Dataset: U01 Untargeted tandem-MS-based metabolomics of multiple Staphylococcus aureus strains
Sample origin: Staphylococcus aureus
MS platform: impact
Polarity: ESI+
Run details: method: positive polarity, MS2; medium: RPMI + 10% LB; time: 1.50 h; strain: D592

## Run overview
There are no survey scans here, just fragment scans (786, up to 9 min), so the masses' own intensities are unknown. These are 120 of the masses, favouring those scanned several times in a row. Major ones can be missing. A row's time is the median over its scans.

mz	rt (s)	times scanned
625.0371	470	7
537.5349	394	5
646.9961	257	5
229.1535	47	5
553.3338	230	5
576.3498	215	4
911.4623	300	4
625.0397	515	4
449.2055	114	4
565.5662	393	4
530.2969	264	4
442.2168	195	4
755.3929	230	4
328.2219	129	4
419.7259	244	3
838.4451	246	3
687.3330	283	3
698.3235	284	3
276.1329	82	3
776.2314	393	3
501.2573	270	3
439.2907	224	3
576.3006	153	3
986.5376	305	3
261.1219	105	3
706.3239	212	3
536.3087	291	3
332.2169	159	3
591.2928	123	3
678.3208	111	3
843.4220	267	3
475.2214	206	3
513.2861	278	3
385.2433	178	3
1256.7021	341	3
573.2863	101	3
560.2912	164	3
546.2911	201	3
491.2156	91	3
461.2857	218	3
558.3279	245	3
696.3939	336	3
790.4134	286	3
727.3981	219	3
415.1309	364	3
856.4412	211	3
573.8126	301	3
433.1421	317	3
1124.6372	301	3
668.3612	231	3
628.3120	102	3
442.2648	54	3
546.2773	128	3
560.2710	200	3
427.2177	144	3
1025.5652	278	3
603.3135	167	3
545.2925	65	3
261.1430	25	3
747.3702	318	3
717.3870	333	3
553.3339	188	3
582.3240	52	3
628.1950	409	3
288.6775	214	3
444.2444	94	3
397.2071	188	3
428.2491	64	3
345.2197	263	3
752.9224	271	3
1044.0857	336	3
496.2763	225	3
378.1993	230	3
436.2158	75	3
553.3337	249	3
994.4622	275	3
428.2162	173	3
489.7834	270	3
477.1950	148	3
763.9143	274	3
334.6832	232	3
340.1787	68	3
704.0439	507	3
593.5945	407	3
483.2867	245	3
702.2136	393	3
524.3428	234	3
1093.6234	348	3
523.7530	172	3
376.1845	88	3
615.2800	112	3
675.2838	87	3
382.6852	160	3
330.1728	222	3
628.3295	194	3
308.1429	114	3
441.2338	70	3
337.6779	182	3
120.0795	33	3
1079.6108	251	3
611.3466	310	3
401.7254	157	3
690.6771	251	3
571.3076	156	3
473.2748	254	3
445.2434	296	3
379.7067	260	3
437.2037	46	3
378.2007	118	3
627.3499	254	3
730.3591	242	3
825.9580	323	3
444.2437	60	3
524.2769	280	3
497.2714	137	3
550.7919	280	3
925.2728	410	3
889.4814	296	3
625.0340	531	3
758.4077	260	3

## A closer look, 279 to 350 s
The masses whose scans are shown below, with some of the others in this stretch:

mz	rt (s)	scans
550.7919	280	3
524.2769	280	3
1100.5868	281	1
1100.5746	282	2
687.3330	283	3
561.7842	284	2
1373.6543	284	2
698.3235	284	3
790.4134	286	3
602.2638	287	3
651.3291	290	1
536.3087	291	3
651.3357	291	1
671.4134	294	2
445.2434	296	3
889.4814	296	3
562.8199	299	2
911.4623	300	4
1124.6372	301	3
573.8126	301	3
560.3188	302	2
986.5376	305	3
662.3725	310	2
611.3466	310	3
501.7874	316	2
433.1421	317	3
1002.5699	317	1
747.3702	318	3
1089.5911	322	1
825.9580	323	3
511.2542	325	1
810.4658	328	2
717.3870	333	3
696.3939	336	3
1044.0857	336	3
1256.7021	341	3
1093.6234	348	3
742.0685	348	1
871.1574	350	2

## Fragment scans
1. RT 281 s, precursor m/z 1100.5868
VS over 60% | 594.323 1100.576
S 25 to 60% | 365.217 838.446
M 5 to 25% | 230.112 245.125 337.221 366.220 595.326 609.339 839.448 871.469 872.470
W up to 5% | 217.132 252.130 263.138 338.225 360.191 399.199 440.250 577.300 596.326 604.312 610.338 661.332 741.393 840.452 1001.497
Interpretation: The ion is C55H78N11O13+. Class: Carboxylic acids and derivatives.
Fragment ions: 217.132: C13H17N2O+ | 263.138: C14H19N2O3+ | 1100.576: C55H78N11O13+ precursor

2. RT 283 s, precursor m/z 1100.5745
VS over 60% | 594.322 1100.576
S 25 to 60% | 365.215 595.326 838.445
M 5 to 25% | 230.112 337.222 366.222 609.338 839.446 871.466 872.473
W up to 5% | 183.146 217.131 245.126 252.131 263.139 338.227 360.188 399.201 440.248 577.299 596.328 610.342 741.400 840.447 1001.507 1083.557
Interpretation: The ion is C55H78N11O13+.
Fragment ions: 263.139: C14H19N2O3+ | 1100.576: C55H78N11O13+ precursor

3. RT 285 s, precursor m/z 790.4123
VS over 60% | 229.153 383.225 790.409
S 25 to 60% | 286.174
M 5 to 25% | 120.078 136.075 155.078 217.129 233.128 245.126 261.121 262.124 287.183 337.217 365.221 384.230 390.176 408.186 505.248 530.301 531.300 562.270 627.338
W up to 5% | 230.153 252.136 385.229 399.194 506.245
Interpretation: Likely CCC(C)C(NC(=O)C1CCCN1C(=O)CNC(=O)C1CCCN1C(=O)C(Cc1ccccc1)NC(=O)C1CCCN1C(=O)C(N)Cc1ccc(O)cc1)C(=O)O or a close isomer (C41H55N7O9, [M+H]+).
Fragment ions: 136.075: C8H10NO+ | 217.129: C8H17N4O3+ | 229.153: C11H21N2O3+ | 230.153: C15H20NO+ | 233.128: C13H17N2O2+ | 245.126: C14H17N2O2+ | 261.121: C14H17N2O3+ | 365.221: C23H29N2O2+ | 408.186: C18H26N5O6+ | 790.409: C41H56N7O9+ precursor

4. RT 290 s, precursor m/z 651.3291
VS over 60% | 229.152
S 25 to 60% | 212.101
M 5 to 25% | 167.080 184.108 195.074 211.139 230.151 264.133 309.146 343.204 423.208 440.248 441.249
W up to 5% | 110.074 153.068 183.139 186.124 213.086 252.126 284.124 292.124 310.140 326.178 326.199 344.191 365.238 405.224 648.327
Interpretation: Likely formula C30H46N6O10 ([M+H]+, ion C30H47N6O10+). This scan alone may not settle the call.
Fragment ions: 167.080: C8H11N2O2+ | 184.108: C8H14N3O2+ | 211.139: C6H19N4O4+ | 212.101: C9H14N3O3+ | 264.133: C13H18N3O3+

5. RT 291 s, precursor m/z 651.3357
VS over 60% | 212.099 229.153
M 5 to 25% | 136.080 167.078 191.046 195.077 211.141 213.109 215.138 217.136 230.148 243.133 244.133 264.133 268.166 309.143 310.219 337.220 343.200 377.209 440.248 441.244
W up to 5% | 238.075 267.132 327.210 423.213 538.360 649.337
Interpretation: Likely formula C30H46N6O10 ([M+H]+, ion C30H47N6O10+). This scan alone may not settle the call.
Fragment ions: 195.077: C9H11N2O3+ | 213.109: C7H13N6O2+ | 215.138: C10H19N2O3+ | 229.153: C11H21N2O3+ | 230.148: C10H20N3O3+ | 238.075: C5H12N5O6+ | 244.133: C15H18NO2+ | 264.133: C13H18N3O3+ | 310.219: C14H32NO6+ | 343.200: C20H27N2O3+ | 377.209: C25H29O3+

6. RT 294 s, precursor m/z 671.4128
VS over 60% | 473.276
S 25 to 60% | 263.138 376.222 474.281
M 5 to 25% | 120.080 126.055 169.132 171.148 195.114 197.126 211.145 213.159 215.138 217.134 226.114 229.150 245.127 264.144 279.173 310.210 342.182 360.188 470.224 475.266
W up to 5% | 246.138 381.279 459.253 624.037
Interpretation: [M+H]+ of C35H54N6O7; a weak lead is CC(C)CC(NC(=O)C(Cc1ccccc1)NC(=O)C1CCCN1C(=O)C1CCCN1C(=O)C(NC(=O)C(N)C(C)C)C(C)C)C(=O)O or something close to it. Class: Polypeptides.
Fragment ions: 120.080: C8H10N+ | 126.055: C6H8NO2+ | 169.132: C9H17N2O+ | 171.148: C9H19N2O+ | 195.114: C15H15+ | 211.145: C11H19N2O2+ | 213.159: C11H21N2O2+ | 215.138: C10H19N2O3+ | 226.114: C5H16N5O5+ | 245.127: C14H17N2O2+ | 263.138: C14H19N2O3+ | 279.173: C20H23O+ | 459.253: C19H35N6O7+ | 470.224: C25H32N3O6+ | 473.276: C25H37N4O5+ loss of C10H18N2O2

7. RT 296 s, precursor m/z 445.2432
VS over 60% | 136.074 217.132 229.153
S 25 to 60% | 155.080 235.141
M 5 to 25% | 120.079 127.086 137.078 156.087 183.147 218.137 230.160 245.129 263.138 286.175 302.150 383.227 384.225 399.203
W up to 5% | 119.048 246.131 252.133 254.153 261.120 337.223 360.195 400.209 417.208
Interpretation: Formula candidates: C23H33N4O5+, score 0.11.

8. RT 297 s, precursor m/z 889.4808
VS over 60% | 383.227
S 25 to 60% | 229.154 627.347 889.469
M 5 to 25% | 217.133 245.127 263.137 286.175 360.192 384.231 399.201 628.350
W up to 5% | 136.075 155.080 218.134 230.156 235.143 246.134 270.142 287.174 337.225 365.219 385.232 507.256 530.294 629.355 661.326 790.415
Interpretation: [M+H]+ of C46H64N8O10; a weak lead is CCC(C)C(NC(=O)C1CCCN1C(=O)CNC(=O)C1CCCN1C(=O)C(Cc1ccccc1)NC(=O)C1CCCN1C(=O)C(Cc1ccc(O)cc1)NC(=O)C(N)C(C)C)C(=O)O or something close to it. Class: Carboxylic acids and derivatives.
Fragment ions: 217.133: C13H17N2O+ | 229.154: C11H21N2O3+ | 235.143: C13H19N2O2+ | 245.127: C14H17N2O2+ | 263.137: C14H19N2O3+ | 889.469: C46H65N8O10+ precursor
Ranked candidates for C46H64N8O10 [M+H]+: CCC(C)C(NC(=O)C1CCCN1C(=O)CNC(=O)C1CCCN1C(=O)C(Cc1ccccc1)NC(=O)C1CCCN1C(=O)C(Cc1ccc(O)cc1)NC(=O)C(N)C(C)C)C(=O)O (38%) | other (62%)

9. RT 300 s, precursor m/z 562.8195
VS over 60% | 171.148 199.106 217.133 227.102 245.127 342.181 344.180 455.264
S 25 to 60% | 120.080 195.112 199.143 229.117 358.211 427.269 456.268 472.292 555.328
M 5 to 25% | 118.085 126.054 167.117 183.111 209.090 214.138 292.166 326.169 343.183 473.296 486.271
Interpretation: Fragments with one fitting formula: 120.080 C8H10N+, 118.085 C5H12NO2+. Commonly read as 120.080 (phenylalanine immonium), though other structures fit.

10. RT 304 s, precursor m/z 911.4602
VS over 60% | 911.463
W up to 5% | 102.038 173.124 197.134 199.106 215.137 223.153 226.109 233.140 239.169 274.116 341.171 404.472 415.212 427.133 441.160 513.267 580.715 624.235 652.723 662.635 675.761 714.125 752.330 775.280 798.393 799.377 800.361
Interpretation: Elutes with scan 8, and together they fit one molecule, C46H64N8O10, as [M+H]+ there and [M+Na]+ here. That would make the ion C46H64N8NaO10+.
Fragment ions: 215.137: C10H19N2O3+ | 911.463: C46H64N8NaO10+ precursor

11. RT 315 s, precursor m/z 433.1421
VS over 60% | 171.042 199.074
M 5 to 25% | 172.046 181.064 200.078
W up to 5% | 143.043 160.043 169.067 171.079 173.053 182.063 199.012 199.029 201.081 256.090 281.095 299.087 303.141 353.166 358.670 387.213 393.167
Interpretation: [M+H]+ of C21H24N2O6S, probably CCOc1ccc2ccccc2c1C(=O)NC(C(=O)O)C1NC(C(=O)O)C(C)(C)S1.
Ranked candidates for C21H24N2O6S [M+H]+: CCOc1ccc2ccccc2c1C(=O)NC(C(=O)O)C1NC(C(=O)O)C(C)(C)S1 (70%) | other (30%)

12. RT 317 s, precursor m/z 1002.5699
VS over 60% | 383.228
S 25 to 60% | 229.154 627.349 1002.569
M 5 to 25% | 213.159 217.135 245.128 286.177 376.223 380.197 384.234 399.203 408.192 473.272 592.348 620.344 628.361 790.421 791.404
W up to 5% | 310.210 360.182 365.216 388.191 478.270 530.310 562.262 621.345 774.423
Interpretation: Likely formula C52H75N9O11 ([M+H]+, ion C52H76N9O11+).
Fragment ions: 213.159: C11H21N2O2+ | 229.154: C11H21N2O3+ | 1002.569: C52H76N9O11+ precursor

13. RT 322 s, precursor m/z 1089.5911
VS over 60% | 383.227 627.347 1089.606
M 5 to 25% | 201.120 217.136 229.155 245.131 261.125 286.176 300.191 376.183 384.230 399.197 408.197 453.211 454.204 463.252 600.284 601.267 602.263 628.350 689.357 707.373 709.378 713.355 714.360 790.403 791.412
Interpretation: [M+H]+ of C55H80N10O13; a weak lead is CCC(C)C(NC(=O)C1CCCN1C(=O)CNC(=O)C1CCCN1C(=O)C(Cc1ccccc1)NC(=O)C1CCCN1C(=O)C(Cc1ccc(O)cc1)NC(=O)C(NC(=O)C(CC(C)C)NC(=O)C(N)CO)C(C)C)C(=O)O or something close to it.
Fragment ions: 229.155: C11H21N2O3+
Ranked candidates for C55H80N10O13 [M+H]+: CCC(C)C(NC(=O)C1CCCN1C(=O)CNC(=O)C1CCCN1C(=O)C(Cc1ccccc1)NC(=O)C1CCCN1C(=O)C(Cc1ccc(O)cc1)NC(=O)C(NC(=O)C(CC(C)C)NC(=O)C(N)CO)C(C)C)C(=O)O (10%) | other (90%)

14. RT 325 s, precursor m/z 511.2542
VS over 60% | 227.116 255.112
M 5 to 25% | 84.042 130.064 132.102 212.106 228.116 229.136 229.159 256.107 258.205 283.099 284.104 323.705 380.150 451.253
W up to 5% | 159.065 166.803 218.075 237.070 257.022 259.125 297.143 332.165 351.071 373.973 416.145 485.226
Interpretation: Likely formula C27H34N4O6 ([M+H]+, ion C27H35N4O6+). This scan alone may not settle the call.
Fragment ions: 130.064: C9H8N+ | 132.102: C6H14NO2+ | 212.106: C14H14NO+ | 218.075: C7H12N3O5+ | 227.116: C14H15N2O+ | 229.159: C16H21O+ | 255.112: C15H15N2O2+ | 256.107: C14H14N3O2+ | 258.205: C14H28NO3+ | 297.143: C14H21N2O5+ | 332.165: C22H22NO2+ loss of C5H13N3O4

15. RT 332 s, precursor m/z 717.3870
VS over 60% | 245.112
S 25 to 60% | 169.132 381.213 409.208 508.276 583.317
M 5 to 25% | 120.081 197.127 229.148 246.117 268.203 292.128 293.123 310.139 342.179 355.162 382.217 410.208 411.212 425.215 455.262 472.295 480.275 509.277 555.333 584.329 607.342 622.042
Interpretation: Fragments with one fitting formula: 120.081 C8H10N+.

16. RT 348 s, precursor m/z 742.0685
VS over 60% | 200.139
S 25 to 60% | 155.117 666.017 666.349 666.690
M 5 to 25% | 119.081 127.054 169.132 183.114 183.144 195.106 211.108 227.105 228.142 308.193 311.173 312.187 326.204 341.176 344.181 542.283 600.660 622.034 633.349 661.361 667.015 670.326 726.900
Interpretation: Fragments with one fitting formula: 127.054 C10H7+.

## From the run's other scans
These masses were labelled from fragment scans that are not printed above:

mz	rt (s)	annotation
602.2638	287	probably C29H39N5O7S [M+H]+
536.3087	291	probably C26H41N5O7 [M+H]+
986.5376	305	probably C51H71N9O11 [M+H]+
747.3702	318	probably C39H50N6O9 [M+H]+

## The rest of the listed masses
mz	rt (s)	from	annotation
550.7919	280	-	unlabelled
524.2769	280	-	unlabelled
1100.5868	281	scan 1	C55H78N11O13+
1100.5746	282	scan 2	C55H78N11O13+
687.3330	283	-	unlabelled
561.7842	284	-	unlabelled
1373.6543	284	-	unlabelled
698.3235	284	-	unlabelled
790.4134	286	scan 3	likely CCC(C)C(NC(=O)C1CCCN1C(=O)CNC(=O)C1CCCN1C(=O)C(Cc1ccccc1)NC(=O)C1CCCN1C(=O)C(N)Cc1ccc(O)cc1)C(=O)O or an isomer, C41H55N7O9 [M+H]+
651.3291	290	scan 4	probably C30H46N6O10 [M+H]+
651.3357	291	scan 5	probably C30H46N6O10 [M+H]+
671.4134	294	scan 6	tentatively CC(C)CC(NC(=O)C(Cc1ccccc1)NC(=O)C1CCCN1C(=O)C1CCCN1C(=O)C(NC(=O)C(N)C(C)C)C(C)C)C(=O)O or an isomer, C35H54N6O7 [M+H]+
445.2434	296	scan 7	unlabelled
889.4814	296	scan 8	tentatively CCC(C)C(NC(=O)C1CCCN1C(=O)CNC(=O)C1CCCN1C(=O)C(Cc1ccccc1)NC(=O)C1CCCN1C(=O)C(Cc1ccc(O)cc1)NC(=O)C(N)C(C)C)C(=O)O or an isomer, C46H64N8O10 [M+H]+
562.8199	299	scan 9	unlabelled
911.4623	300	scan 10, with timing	probably [M+Na]+ of the molecule that gives 889.4814 (C46H64N8O10)
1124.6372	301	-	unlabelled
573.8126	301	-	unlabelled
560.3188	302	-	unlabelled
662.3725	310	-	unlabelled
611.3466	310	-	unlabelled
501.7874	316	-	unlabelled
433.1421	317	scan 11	likely CCOc1ccc2ccccc2c1C(=O)NC(C(=O)O)C1NC(C(=O)O)C(C)(C)S1, C21H24N2O6S [M+H]+
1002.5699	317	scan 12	probably C52H75N9O11 [M+H]+
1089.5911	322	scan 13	tentatively CCC(C)C(NC(=O)C1CCCN1C(=O)CNC(=O)C1CCCN1C(=O)C(Cc1ccccc1)NC(=O)C1CCCN1C(=O)C(Cc1ccc(O)cc1)NC(=O)C(NC(=O)C(CC(C)C)NC(=O)C(N)CO)C(C)C)C(=O)O or an isomer, C55H80N10O13 [M+H]+
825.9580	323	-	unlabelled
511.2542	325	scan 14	probably C27H34N4O6 [M+H]+
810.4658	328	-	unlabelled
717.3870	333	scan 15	unlabelled
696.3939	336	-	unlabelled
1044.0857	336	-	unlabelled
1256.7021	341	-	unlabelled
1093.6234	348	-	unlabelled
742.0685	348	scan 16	unlabelled
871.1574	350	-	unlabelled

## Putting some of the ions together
- At 296 s, 2 masses probably come from one molecule, tentatively CCC(C)C(NC(=O)C1CCCN1C(=O)CNC(=O)C1CCCN1C(=O)C(Cc1ccccc1)NC(=O)C1CCCN1C(=O)C(Cc1ccc(O)cc1)NC(=O)C(N)C(C)C)C(=O)O or an isomer (C46H64N8O10): 889.4814 [M+H]+ and 911.4623 [M+Na]+.